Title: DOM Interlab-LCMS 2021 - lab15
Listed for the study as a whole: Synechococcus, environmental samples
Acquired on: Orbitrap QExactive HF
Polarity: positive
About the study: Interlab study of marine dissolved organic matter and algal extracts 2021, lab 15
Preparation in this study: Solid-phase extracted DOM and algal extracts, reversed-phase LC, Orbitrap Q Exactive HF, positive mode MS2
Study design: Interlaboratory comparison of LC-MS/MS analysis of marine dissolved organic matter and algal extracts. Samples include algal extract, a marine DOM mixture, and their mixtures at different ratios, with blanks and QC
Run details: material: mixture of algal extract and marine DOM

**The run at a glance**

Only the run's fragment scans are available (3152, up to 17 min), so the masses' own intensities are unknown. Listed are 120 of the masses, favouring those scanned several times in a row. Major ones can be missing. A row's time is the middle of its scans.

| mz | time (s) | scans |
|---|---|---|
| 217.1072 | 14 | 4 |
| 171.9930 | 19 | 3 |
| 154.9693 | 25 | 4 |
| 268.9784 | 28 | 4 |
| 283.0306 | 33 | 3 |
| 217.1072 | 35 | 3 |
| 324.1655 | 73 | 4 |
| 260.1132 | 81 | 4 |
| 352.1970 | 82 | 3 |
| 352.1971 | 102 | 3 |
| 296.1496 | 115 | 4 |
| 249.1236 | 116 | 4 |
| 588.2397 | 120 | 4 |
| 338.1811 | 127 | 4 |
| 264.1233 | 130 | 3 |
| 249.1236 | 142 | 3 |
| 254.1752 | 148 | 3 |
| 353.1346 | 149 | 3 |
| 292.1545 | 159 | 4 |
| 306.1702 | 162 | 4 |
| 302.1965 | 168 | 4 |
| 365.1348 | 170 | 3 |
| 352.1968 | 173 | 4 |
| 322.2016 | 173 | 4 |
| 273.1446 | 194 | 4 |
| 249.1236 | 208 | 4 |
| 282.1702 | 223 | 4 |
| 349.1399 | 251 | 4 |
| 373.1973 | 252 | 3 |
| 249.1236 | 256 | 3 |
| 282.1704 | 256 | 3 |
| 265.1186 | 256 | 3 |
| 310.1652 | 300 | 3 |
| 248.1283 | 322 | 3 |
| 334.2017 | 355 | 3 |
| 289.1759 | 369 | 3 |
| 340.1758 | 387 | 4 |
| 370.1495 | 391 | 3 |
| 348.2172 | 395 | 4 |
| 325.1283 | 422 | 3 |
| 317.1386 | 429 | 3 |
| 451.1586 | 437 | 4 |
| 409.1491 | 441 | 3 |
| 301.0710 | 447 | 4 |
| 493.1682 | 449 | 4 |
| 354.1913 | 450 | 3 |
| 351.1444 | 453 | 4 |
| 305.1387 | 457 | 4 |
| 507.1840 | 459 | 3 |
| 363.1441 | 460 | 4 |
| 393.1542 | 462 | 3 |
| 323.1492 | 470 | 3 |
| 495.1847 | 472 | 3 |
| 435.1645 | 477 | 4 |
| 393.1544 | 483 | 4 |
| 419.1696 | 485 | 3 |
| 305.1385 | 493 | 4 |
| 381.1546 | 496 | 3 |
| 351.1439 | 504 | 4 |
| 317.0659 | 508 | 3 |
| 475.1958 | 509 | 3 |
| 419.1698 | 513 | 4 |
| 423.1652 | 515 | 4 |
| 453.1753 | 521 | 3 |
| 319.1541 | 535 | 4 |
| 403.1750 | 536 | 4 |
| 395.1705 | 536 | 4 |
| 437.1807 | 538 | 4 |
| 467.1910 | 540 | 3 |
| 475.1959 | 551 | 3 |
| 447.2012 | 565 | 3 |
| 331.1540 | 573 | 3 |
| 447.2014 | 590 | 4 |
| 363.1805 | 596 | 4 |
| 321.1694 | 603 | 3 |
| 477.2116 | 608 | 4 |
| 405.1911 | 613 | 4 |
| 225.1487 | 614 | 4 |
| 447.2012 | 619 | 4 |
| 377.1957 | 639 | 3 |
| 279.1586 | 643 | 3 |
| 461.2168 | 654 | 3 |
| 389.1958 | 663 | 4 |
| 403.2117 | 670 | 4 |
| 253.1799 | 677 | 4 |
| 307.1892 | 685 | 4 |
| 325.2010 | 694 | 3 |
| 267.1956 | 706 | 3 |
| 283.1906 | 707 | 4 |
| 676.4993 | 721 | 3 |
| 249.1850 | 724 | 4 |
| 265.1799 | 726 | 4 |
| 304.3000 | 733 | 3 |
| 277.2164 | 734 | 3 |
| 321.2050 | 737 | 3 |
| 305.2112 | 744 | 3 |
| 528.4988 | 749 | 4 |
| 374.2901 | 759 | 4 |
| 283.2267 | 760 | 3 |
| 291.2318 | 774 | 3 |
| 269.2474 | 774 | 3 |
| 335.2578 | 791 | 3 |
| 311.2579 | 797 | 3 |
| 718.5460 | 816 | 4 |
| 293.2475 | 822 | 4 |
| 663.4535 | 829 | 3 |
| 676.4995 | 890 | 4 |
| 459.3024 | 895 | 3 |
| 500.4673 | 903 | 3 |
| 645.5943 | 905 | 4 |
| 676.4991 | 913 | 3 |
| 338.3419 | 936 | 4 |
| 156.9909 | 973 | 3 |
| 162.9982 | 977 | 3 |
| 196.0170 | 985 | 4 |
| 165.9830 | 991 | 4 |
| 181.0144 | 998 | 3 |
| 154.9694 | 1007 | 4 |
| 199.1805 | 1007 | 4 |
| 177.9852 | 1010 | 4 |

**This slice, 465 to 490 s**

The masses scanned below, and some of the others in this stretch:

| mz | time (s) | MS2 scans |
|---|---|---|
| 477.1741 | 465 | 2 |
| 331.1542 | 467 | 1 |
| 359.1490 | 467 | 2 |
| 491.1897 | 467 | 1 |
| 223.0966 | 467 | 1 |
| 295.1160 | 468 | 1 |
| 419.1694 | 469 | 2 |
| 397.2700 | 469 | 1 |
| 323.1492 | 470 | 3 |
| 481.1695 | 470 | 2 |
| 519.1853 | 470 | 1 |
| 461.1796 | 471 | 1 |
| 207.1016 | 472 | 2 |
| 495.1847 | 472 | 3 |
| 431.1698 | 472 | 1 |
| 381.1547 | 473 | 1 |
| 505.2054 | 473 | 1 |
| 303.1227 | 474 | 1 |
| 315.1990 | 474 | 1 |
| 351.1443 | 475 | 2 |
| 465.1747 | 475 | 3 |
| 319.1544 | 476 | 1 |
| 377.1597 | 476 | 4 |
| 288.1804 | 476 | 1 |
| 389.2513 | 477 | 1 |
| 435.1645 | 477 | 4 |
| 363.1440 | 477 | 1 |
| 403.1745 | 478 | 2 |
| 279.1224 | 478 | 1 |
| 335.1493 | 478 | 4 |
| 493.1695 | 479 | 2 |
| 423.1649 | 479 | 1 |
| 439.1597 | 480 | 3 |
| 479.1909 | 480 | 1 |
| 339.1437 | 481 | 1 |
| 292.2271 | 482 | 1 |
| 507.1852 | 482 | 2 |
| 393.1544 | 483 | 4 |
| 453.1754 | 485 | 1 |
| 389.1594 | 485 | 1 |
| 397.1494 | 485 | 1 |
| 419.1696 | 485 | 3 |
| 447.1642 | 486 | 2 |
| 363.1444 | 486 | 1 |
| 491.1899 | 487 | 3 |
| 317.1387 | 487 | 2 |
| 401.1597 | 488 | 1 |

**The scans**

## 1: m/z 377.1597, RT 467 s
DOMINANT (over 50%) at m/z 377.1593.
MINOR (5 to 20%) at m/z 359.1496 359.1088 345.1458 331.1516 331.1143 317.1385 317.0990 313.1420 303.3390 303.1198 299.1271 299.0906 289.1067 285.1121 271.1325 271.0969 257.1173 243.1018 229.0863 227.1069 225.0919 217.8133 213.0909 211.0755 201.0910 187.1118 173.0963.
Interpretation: Ion formula C20H25O7+; adduct and structure open. Estimated probability 0.99.
Annotated peaks:
377.1593: C20H25O7+ precursor
359.1496: C20H23O6+ (loss of H2O)
317.1385: C18H21O5+ (loss of C2H4O2)
285.1121: C17H17O4+ (loss of C3H8O3)
271.0969: C16H15O4+ (loss of C4H10O3)
257.1173: C16H17O3+ (loss of C4H8O4)
243.1018: C15H15O3+ (loss of C5H10O4)
229.0863: C14H13O3+ (loss of C6H12O4)
227.1069: C15H15O2+ (loss of C5H10O5)
225.0919: C15H13O2+ (loss of C5H12O5)
213.0909: C14H13O2+ (loss of C6H12O5)
211.0755: C14H11O2+ (loss of C6H14O5)
201.0910: C13H13O2+ (loss of C7H12O5)
187.1118: C13H15O+ (loss of C7H10O6)
173.0963: C12H13O+

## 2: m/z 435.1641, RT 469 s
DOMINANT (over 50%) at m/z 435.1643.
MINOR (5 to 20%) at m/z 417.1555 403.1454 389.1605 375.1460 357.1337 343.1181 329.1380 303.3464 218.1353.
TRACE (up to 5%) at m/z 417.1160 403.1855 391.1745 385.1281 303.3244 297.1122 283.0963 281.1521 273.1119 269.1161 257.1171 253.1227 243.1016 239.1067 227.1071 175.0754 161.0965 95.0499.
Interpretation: Tentative composition C22H27O9+. This scan alone may not settle the call. Estimated probability 0.79.
Annotated peaks:
435.1643: C22H27O9+ precursor
417.1555: C22H25O8+ (loss of H2O)
389.1605: C21H25O7+ (loss of CH2O2)
375.1460: C20H23O7+ (loss of C2H4O2)
357.1337: C20H21O6+ (loss of C2H6O3)
343.1181: C19H19O6+ (loss of C3H8O3)
297.1122: C18H17O4+ (loss of C4H10O5)
283.0963: C17H15O4+ (loss of C5H12O5)
273.1119: C16H17O4+ (loss of C6H10O5)
257.1171: C16H17O3+ (loss of C6H10O6)
253.1227: C17H17O2+ (loss of C5H10O7)
243.1016: C15H15O3+ (loss of C7H12O6)
239.1067: C16H15O2+ (loss of C6H12O7)
227.1071: C15H15O2+
175.0754: C11H11O2+
161.0965: C11H13O+
95.0499: C6H7O+

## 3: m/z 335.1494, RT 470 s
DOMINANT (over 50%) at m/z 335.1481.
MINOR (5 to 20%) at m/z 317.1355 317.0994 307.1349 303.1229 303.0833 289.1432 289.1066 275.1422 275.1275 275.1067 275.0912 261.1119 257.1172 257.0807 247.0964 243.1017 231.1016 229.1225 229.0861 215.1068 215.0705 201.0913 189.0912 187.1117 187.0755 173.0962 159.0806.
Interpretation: Ion formula C18H23O6+; adduct and structure open. Estimated probability 0.93.
Annotated peaks:
335.1481: C18H23O6+ precursor
303.1229: C17H19O5+ (loss of CH4O)
275.0912: C15H15O5+ (loss of C3H8O)
261.1119: C15H17O4+ (loss of C3H6O2)
257.1172: C16H17O3+ (loss of C2H6O3)
257.0807: C15H13O4+
247.0964: C14H15O4+ (loss of C4H8O2)
243.1017: C15H15O3+ (loss of C3H8O3)
231.1016: C14H15O3+ (loss of C4H8O3)
229.1225: C15H17O2+ (loss of C3H6O4)
229.0861: C14H13O3+ (loss of C4H10O3)
215.1068: C14H15O2+ (loss of C4H8O4)
215.0705: C13H11O3+ (loss of C5H12O3)
201.0913: C13H13O2+ (loss of C5H10O4)
189.0912: C12H13O2+ (loss of C6H10O4)
187.1117: C13H15O+ (loss of C5H8O5)
187.0755: C12H11O2+ (loss of C6H12O4)
173.0962: C12H13O+ (loss of C6H10O5)
159.0806: C11H11O+ (loss of C7H12O5)

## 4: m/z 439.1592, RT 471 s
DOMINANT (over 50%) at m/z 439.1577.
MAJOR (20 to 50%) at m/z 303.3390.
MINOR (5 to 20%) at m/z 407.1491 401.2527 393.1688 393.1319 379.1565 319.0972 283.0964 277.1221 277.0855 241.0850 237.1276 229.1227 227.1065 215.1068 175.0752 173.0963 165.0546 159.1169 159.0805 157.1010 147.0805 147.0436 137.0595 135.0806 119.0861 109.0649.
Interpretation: Fragments with one fitting formula: 159.1169 C12H15+, 159.0805 C11H11O+, 147.0805 C10H11O+, 135.0806 C9H11O+, 119.0861 C9H11+, 109.0649 C7H9O+. Formula: undetermined. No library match.

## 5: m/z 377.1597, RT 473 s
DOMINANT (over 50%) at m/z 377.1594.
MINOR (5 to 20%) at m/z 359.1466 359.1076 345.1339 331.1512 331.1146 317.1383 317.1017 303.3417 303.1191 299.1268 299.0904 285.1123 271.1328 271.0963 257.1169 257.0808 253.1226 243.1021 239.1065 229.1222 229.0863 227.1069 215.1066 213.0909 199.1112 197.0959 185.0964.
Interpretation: Ion C20H25O7+, likely [M+H]+ of C20H24O7; structure open. Estimated probability 0.75.
Annotated peaks:
377.1594: C20H25O7+ precursor
345.1339: C19H21O6+ (loss of CH4O)
317.1383: C18H21O5+ (loss of C2H4O2)
285.1123: C17H17O4+ (loss of C3H8O3)
271.1328: C17H19O3+ (loss of C3H6O4)
271.0963: C16H15O4+ (loss of C4H10O3)
257.0808: C15H13O4+ (loss of C5H12O3)
253.1226: C17H17O2+ (loss of C3H8O5)
243.1021: C15H15O3+ (loss of C5H10O4)
239.1065: C16H15O2+ (loss of C4H10O5)
229.1222: C15H17O2+ (loss of C5H8O5)
229.0863: C14H13O3+ (loss of C6H12O4)
227.1069: C15H15O2+ (loss of C5H10O5)
215.1066: C14H15O2+ (loss of C6H10O5)
213.0909: C14H13O2+ (loss of C6H12O5)
197.0959: C14H13O+ (loss of C6H12O6)
185.0964: C13H13O+ (loss of C7H12O6)

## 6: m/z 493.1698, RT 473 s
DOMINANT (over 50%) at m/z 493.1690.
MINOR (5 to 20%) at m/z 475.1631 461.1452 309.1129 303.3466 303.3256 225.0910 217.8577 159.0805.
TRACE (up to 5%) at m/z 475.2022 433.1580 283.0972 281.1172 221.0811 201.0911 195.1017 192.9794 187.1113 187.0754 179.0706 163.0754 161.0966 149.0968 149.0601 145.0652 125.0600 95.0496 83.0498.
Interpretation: Mass differences fit CH4O to 461.1452. Fragments with one fitting formula: 159.0805 C11H11O+, 149.0968 C10H13O+, 125.0600 C7H9O2+, 95.0496 C6H7O+, 83.0498 C5H7O+. Formula: undetermined. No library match.

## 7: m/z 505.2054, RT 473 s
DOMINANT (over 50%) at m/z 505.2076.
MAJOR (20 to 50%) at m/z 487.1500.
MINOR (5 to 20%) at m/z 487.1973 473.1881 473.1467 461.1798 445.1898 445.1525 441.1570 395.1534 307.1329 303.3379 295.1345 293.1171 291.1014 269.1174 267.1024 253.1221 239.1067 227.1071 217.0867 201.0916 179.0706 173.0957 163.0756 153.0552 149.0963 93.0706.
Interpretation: Mass differences fit H2O to 487.1973. Fragments with one fitting formula: 153.0552 C8H9O3+, 149.0963 C10H13O+, 93.0706 C7H9+. Formula: undetermined. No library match.

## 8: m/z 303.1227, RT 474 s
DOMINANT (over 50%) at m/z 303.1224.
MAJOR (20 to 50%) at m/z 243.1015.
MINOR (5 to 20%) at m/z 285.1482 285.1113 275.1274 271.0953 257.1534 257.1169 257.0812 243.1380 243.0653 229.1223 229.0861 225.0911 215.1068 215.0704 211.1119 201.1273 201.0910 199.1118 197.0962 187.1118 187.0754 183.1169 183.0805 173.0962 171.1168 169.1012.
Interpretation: Ion formula C17H19O5+; adduct and structure open. Possibly formed in the source. Estimated probability 0.99.
Annotated peaks:
303.1224: C17H19O5+ precursor
257.0812: C15H13O4+ (loss of C2H6O)
243.1015: C15H15O3+ (loss of C2H4O2)
243.0653: C14H11O4+ (loss of C3H8O)
229.1223: C15H17O2+ (loss of C2H2O3)
229.0861: C14H13O3+ (loss of C3H6O2)
225.0911: C15H13O2+ (loss of C2H6O3)
215.1068: C14H15O2+ (loss of C3H4O3)
215.0704: C13H11O3+ (loss of C4H8O2)
211.1119: C15H15O+ (loss of C2H4O4)
201.1273: C14H17O+ (loss of C3H2O4)
201.0910: C13H13O2+ (loss of C4H6O3)
199.1118: C14H15O+ (loss of C3H4O4)
197.0962: C14H13O+ (loss of C3H6O4)
187.1118: C13H15O+ (loss of C4H4O4)
187.0754: C12H11O2+ (loss of C5H8O3)
183.1169: C14H15+ (loss of C3H4O5)
183.0805: C13H11O+ (loss of C4H8O4)
173.0962: C12H13O+ (loss of C5H6O4)
171.1168: C13H15+ (loss of C4H4O5)
169.1012: C13H13+ (loss of C4H6O5)

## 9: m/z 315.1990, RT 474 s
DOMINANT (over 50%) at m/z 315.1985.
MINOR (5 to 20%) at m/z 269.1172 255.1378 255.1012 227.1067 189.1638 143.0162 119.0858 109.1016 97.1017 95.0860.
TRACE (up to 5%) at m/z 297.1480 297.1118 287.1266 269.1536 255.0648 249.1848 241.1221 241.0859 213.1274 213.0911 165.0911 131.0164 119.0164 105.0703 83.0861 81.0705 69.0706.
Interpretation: Fragments with one fitting formula: 109.1016 C8H13+, 105.0703 C8H9+, 97.1017 C7H13+, 95.0860 C7H11+, 83.0861 C6H11+, 81.0705 C6H9+, 69.0706 C5H9+. Formula: undetermined. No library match.

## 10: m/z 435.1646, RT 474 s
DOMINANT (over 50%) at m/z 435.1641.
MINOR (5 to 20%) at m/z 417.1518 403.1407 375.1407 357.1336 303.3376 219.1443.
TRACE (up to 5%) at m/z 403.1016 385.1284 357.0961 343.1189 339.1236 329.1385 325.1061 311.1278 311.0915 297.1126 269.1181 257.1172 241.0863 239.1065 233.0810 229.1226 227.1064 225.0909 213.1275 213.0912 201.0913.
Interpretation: Tentative composition C22H27O9+. Estimated probability 0.81.
Annotated peaks:
435.1641: C22H27O9+ precursor
403.1407: C21H23O8+ (loss of CH4O)
385.1284: C21H21O7+
357.1336: C20H21O6+ (loss of C2H6O3)
343.1189: C19H19O6+ (loss of C3H8O3)
339.1236: C20H19O5+
329.1385: C19H21O5+ (loss of C3H6O4)
311.1278: C19H19O4+ (loss of C3H8O5)
297.1126: C18H17O4+ (loss of C4H10O5)
269.1181: C17H17O3+ (loss of C5H10O6)
257.1172: C16H17O3+ (loss of C6H10O6)
241.0863: C15H13O3+ (loss of C7H14O6)
239.1065: C16H15O2+ (loss of C6H12O7)
233.0810: C13H13O4+
229.1226: C15H17O2+
227.1064: C15H15O2+
225.0909: C15H13O2+
213.1275: C15H17O+
213.0912: C14H13O2+
201.0913: C13H13O2+
Structure candidates for C22H26O9 [M+H]+, most likely first:
CC(=O)OC12OC3(C=C1C)OC(CC1C(C)C(=O)OC12)C1C(=O)OC2CC(C)(O)C3C21: 0.19
Bielschowskysin, C=C1C(O)OC2C1CC(OC(C)=O)C13C(=O)OC4CC(C)(O)C(C41)C31C=C(C)C2(O)O1: 0.03
other: 0.78

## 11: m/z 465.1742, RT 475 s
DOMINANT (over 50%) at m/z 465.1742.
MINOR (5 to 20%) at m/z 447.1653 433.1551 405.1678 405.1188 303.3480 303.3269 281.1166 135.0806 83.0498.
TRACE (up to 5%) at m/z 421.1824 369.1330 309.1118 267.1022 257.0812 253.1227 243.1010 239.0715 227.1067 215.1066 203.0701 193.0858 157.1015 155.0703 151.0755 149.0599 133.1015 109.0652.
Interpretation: Tentative composition C23H29O10+. This scan alone may not settle the call. Estimated probability 0.70.
Annotated peaks:
465.1742: C23H29O10+ precursor
447.1653: C23H27O9+ (loss of H2O)
405.1188: C20H21O9+ (loss of C3H8O)
267.1022: C17H15O3+ (loss of C6H14O7)
257.0812: C15H13O4+
253.1227: C17H17O2+
239.0715: C15H11O3+
227.1067: C15H15O2+
215.1066: C14H15O2+
203.0701: C12H11O3+
193.0858: C11H13O3+
157.1015: C12H13+
155.0703: C8H11O3+
151.0755: C9H11O2+
149.0599: C9H9O2+
135.0806: C9H11O+
133.1015: C10H13+
109.0652: C7H9O+
83.0498: C5H7O+

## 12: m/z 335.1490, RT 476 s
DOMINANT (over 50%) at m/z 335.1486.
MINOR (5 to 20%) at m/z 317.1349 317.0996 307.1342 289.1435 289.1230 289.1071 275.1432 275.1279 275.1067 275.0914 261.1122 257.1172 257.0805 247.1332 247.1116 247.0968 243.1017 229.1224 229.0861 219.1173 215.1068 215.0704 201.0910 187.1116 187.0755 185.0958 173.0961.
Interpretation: Ion formula C18H23O6+; adduct and structure open. Estimated probability 0.99.
Annotated peaks:
335.1486: C18H23O6+ precursor
289.1435: C17H21O4+ (loss of CH2O2)
289.1071: C16H17O5+ (loss of C2H6O)
275.1279: C16H19O4+ (loss of C2H4O2)
275.0914: C15H15O5+ (loss of C3H8O)
261.1122: C15H17O4+ (loss of C3H6O2)
257.1172: C16H17O3+ (loss of C2H6O3)
247.1332: C15H19O3+ (loss of C3H4O3)
247.0968: C14H15O4+ (loss of C4H8O2)
243.1017: C15H15O3+ (loss of C3H8O3)
229.1224: C15H17O2+ (loss of C3H6O4)
229.0861: C14H13O3+ (loss of C4H10O3)
219.1173: C17H15+
215.1068: C14H15O2+ (loss of C4H8O4)
215.0704: C13H11O3+ (loss of C5H12O3)
201.0910: C13H13O2+ (loss of C5H10O4)
187.1116: C13H15O+ (loss of C5H8O5)
187.0755: C12H11O2+ (loss of C6H12O4)
185.0958: C13H13O+ (loss of C5H10O5)
173.0961: C12H13O+ (loss of C6H10O5)

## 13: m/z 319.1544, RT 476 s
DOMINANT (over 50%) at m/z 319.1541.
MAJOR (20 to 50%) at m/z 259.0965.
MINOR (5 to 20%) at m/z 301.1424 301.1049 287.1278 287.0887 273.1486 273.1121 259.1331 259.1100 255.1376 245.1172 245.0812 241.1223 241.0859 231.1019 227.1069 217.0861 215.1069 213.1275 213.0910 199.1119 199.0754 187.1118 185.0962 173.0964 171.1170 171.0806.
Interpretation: Ion formula C18H23O5+; adduct and structure open. Estimated probability 0.99.
Annotated peaks:
319.1541: C18H23O5+ precursor
287.1278: C17H19O4+ (loss of CH4O)
273.1486: C17H21O3+ (loss of CH2O2)
273.1121: C16H17O4+ (loss of C2H6O)
259.1331: C16H19O3+ (loss of C2H4O2)
259.0965: C15H15O4+ (loss of C3H8O)
245.1172: C15H17O3+ (loss of C3H6O2)
245.0812: C14H13O4+ (loss of C4H10O)
241.1223: C16H17O2+ (loss of C2H6O3)
241.0859: C15H13O3+
231.1019: C14H15O3+ (loss of C4H8O2)
227.1069: C15H15O2+ (loss of C3H8O3)
217.0861: C13H13O3+ (loss of C5H10O2)
215.1069: C14H15O2+ (loss of C4H8O3)
213.1275: C15H17O+ (loss of C3H6O4)
213.0910: C14H13O2+ (loss of C4H10O3)
199.1119: C14H15O+ (loss of C4H8O4)
199.0754: C13H11O2+ (loss of C5H12O3)
187.1118: C13H15O+ (loss of C5H8O4)
185.0962: C13H13O+ (loss of C5H10O4)
173.0964: C12H13O+ (loss of C6H10O4)
171.1170: C13H15+ (loss of C5H8O5)
171.0806: C12H11O+ (loss of C6H12O4)

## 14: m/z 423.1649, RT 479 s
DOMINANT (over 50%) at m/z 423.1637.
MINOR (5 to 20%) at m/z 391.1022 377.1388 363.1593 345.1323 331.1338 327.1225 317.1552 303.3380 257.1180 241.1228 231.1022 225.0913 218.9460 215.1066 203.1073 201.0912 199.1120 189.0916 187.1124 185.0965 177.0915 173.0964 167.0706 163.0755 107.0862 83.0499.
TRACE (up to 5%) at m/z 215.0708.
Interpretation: Tentative composition C21H27O9+. Estimated probability 0.57.
Annotated peaks:
423.1637: C21H27O9+ precursor
257.1180: C16H17O3+ (loss of C5H10O6)
241.1228: C16H17O2+ (loss of C5H10O7)
231.1022: C14H15O3+ (loss of C7H12O6)
225.0913: C15H13O2+ (loss of C6H14O7)
215.1066: C14H15O2+
215.0708: C13H11O3+
203.1073: C13H15O2+
201.0912: C13H13O2+
199.1120: C14H15O+
189.0916: C12H13O2+
187.1124: C13H15O+
185.0965: C13H13O+
177.0915: C11H13O2+
173.0964: C12H13O+
167.0706: C9H11O3+
163.0755: C10H11O2+
107.0862: C8H11+
83.0499: C5H7O+
Structure candidates for C21H26O9 [M+H]+, most likely first:
CC(=O)OCC12C(C=C(C)C(=O)C1OC(C)=O)OC1C(OC(C)=O)CC2(C)C12CO2: 0.20
CC(=O)OCC12C(=O)C(OC(C)=O)=C(C)CC1OC1C(OC(C)=O)CC2(C)C12CO2: 0.05
other: 0.75

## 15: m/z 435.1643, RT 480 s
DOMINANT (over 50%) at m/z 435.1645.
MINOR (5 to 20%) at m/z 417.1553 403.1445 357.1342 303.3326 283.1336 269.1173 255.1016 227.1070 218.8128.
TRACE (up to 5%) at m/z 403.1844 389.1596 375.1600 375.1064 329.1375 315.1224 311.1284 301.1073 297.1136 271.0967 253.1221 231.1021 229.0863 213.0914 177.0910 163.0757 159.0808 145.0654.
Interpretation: Tentative composition C22H27O9+. This scan alone may not settle the call. Estimated probability 0.85.
Annotated peaks:
435.1645: C22H27O9+ precursor
417.1553: C22H25O8+ (loss of H2O)
389.1596: C21H25O7+ (loss of CH2O2)
357.1342: C20H21O6+ (loss of C2H6O3)
311.1284: C19H19O4+ (loss of C3H8O5)
301.1073: C17H17O5+ (loss of C5H10O4)
297.1136: C18H17O4+ (loss of C4H10O5)
283.1336: C18H19O3+ (loss of C4H8O6)
271.0967: C16H15O4+ (loss of C6H12O5)
269.1173: C17H17O3+ (loss of C5H10O6)
255.1016: C16H15O3+ (loss of C6H12O6)
253.1221: C17H17O2+ (loss of C5H10O7)
231.1021: C14H15O3+
229.0863: C14H13O3+
227.1070: C15H15O2+
213.0914: C14H13O2+
177.0910: C11H13O2+
163.0757: C10H11O2+
159.0808: C11H11O+
145.0654: C10H9O+

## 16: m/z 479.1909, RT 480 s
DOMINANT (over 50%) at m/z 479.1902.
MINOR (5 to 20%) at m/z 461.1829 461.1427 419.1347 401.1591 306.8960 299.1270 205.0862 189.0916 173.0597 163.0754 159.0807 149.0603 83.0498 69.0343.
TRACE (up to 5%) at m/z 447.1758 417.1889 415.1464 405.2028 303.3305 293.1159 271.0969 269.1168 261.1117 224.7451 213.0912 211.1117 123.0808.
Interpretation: Tentative composition C24H31O10+. Estimated probability 0.81.
Annotated peaks:
479.1902: C24H31O10+ precursor
461.1829: C24H29O9+ (loss of H2O)
419.1347: C21H23O9+ (loss of C3H8O)
271.0969: C16H15O4+
213.0912: C14H13O2+
211.1117: C15H15O+
205.0862: C12H13O3+
189.0916: C12H13O2+
173.0597: C11H9O2+
163.0754: C10H11O2+
159.0807: C11H11O+
149.0603: C9H9O2+
123.0808: C8H11O+
83.0498: C5H7O+
69.0343: C4H5O+

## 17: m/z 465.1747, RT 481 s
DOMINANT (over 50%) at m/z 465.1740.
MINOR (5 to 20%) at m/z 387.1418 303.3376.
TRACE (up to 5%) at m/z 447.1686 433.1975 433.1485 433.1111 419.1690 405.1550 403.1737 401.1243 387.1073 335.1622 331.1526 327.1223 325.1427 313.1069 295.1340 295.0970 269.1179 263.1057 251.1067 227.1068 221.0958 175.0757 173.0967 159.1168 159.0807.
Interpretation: Mass differences fit CH4O to 433.1485, C2H4O2 to 405.1550. Fragments with one fitting formula: 159.1168 C12H15+. Formula: undetermined. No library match.

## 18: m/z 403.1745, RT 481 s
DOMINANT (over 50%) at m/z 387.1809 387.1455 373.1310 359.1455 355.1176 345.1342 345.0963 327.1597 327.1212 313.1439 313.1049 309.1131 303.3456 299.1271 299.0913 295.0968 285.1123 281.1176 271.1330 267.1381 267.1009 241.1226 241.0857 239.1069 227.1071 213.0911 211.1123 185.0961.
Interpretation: Likely metal adduct ion. Estimated probability 0.70.

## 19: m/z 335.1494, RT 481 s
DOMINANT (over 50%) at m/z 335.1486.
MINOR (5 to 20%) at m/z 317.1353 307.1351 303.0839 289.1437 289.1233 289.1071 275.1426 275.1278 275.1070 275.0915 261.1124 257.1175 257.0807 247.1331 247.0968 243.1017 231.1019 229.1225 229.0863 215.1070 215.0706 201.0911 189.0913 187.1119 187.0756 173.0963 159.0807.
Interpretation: Ion formula C18H23O6+; adduct and structure open. Estimated probability 0.94.
Annotated peaks:
335.1486: C18H23O6+ precursor
289.1437: C17H21O4+ (loss of CH2O2)
289.1071: C16H17O5+ (loss of C2H6O)
275.1278: C16H19O4+ (loss of C2H4O2)
275.0915: C15H15O5+ (loss of C3H8O)
261.1124: C15H17O4+ (loss of C3H6O2)
257.1175: C16H17O3+ (loss of C2H6O3)
257.0807: C15H13O4+
247.1331: C15H19O3+ (loss of C3H4O3)
247.0968: C14H15O4+ (loss of C4H8O2)
243.1017: C15H15O3+ (loss of C3H8O3)
231.1019: C14H15O3+ (loss of C4H8O3)
229.1225: C15H17O2+ (loss of C3H6O4)
229.0863: C14H13O3+ (loss of C4H10O3)
215.1070: C14H15O2+ (loss of C4H8O4)
215.0706: C13H11O3+ (loss of C5H12O3)
201.0911: C13H13O2+ (loss of C5H10O4)
189.0913: C12H13O2+ (loss of C6H10O4)
187.1119: C13H15O+ (loss of C5H8O5)
187.0756: C12H11O2+ (loss of C6H12O4)
173.0963: C12H13O+ (loss of C6H10O5)
159.0807: C11H11O+ (loss of C7H12O5)

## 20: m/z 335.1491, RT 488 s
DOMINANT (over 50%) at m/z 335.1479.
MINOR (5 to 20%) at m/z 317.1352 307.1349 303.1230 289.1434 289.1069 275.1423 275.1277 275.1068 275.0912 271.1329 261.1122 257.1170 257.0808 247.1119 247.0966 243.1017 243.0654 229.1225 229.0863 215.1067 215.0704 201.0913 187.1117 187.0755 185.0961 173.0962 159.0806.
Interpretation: Ion formula C18H23O6+; adduct and structure open. Estimated probability 0.99.
Annotated peaks:
335.1479: C18H23O6+ precursor
303.1230: C17H19O5+ (loss of CH4O)
289.1434: C17H21O4+ (loss of CH2O2)
289.1069: C16H17O5+ (loss of C2H6O)
275.1277: C16H19O4+ (loss of C2H4O2)
271.1329: C17H19O3+ (loss of CH2O2 + H2O)
261.1122: C15H17O4+ (loss of C3H6O2)
257.1170: C16H17O3+ (loss of C2H6O3)
257.0808: C15H13O4+
247.0966: C14H15O4+ (loss of C4H8O2)
243.1017: C15H15O3+ (loss of C3H8O3)
229.1225: C15H17O2+ (loss of C3H6O4)
229.0863: C14H13O3+ (loss of C4H10O3)
215.1067: C14H15O2+ (loss of C4H8O4)
215.0704: C13H11O3+ (loss of C5H12O3)
201.0913: C13H13O2+ (loss of C5H10O4)
187.1117: C13H15O+ (loss of C5H8O5)
187.0755: C12H11O2+ (loss of C6H12O4)
185.0961: C13H13O+ (loss of C5H10O5)
173.0962: C12H13O+ (loss of C6H10O5)
159.0806: C11H11O+ (loss of C7H12O5)

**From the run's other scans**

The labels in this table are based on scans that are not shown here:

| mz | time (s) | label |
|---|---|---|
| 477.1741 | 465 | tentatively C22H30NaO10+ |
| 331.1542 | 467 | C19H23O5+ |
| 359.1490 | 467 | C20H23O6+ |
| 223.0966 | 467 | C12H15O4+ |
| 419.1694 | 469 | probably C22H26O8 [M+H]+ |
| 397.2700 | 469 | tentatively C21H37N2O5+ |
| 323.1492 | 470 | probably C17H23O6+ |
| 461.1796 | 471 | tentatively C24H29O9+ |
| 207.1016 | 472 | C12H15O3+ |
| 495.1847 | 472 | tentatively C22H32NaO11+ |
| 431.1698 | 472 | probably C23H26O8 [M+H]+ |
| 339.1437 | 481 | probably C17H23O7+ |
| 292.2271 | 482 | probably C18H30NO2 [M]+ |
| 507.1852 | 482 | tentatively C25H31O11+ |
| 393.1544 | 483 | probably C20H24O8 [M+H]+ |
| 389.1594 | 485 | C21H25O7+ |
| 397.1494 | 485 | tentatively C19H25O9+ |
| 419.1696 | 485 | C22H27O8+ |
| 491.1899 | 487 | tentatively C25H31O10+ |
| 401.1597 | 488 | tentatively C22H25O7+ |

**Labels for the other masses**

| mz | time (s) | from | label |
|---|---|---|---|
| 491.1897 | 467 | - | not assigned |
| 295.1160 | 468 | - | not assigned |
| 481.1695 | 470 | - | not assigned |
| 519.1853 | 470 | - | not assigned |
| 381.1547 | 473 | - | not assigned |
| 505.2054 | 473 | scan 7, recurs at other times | not assigned (perhaps background, or a peak's tail) |
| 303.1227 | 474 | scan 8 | C17H19O5+ |
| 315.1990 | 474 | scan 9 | not assigned |
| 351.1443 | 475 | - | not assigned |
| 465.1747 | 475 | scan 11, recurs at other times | tentatively C23H29O10+ (perhaps background, or a peak's tail) |
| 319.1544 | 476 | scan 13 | C18H23O5+ |
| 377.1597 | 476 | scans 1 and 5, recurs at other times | probably C20H24O7 [M+H]+ (perhaps background, or a peak's tail) |
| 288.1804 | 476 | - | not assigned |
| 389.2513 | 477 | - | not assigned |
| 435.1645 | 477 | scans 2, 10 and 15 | tentatively C22H27O9+ |
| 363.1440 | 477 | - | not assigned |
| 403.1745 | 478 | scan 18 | probably a metal adduct ion |
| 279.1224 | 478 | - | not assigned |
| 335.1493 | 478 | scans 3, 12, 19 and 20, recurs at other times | C18H23O6+ (perhaps background, or a peak's tail) |
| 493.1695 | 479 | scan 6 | not assigned |
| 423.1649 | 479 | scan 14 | tentatively C21H27O9+ |
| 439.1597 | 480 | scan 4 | not assigned |
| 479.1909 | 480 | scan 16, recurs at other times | tentatively C24H31O10+ (perhaps background, or a peak's tail) |
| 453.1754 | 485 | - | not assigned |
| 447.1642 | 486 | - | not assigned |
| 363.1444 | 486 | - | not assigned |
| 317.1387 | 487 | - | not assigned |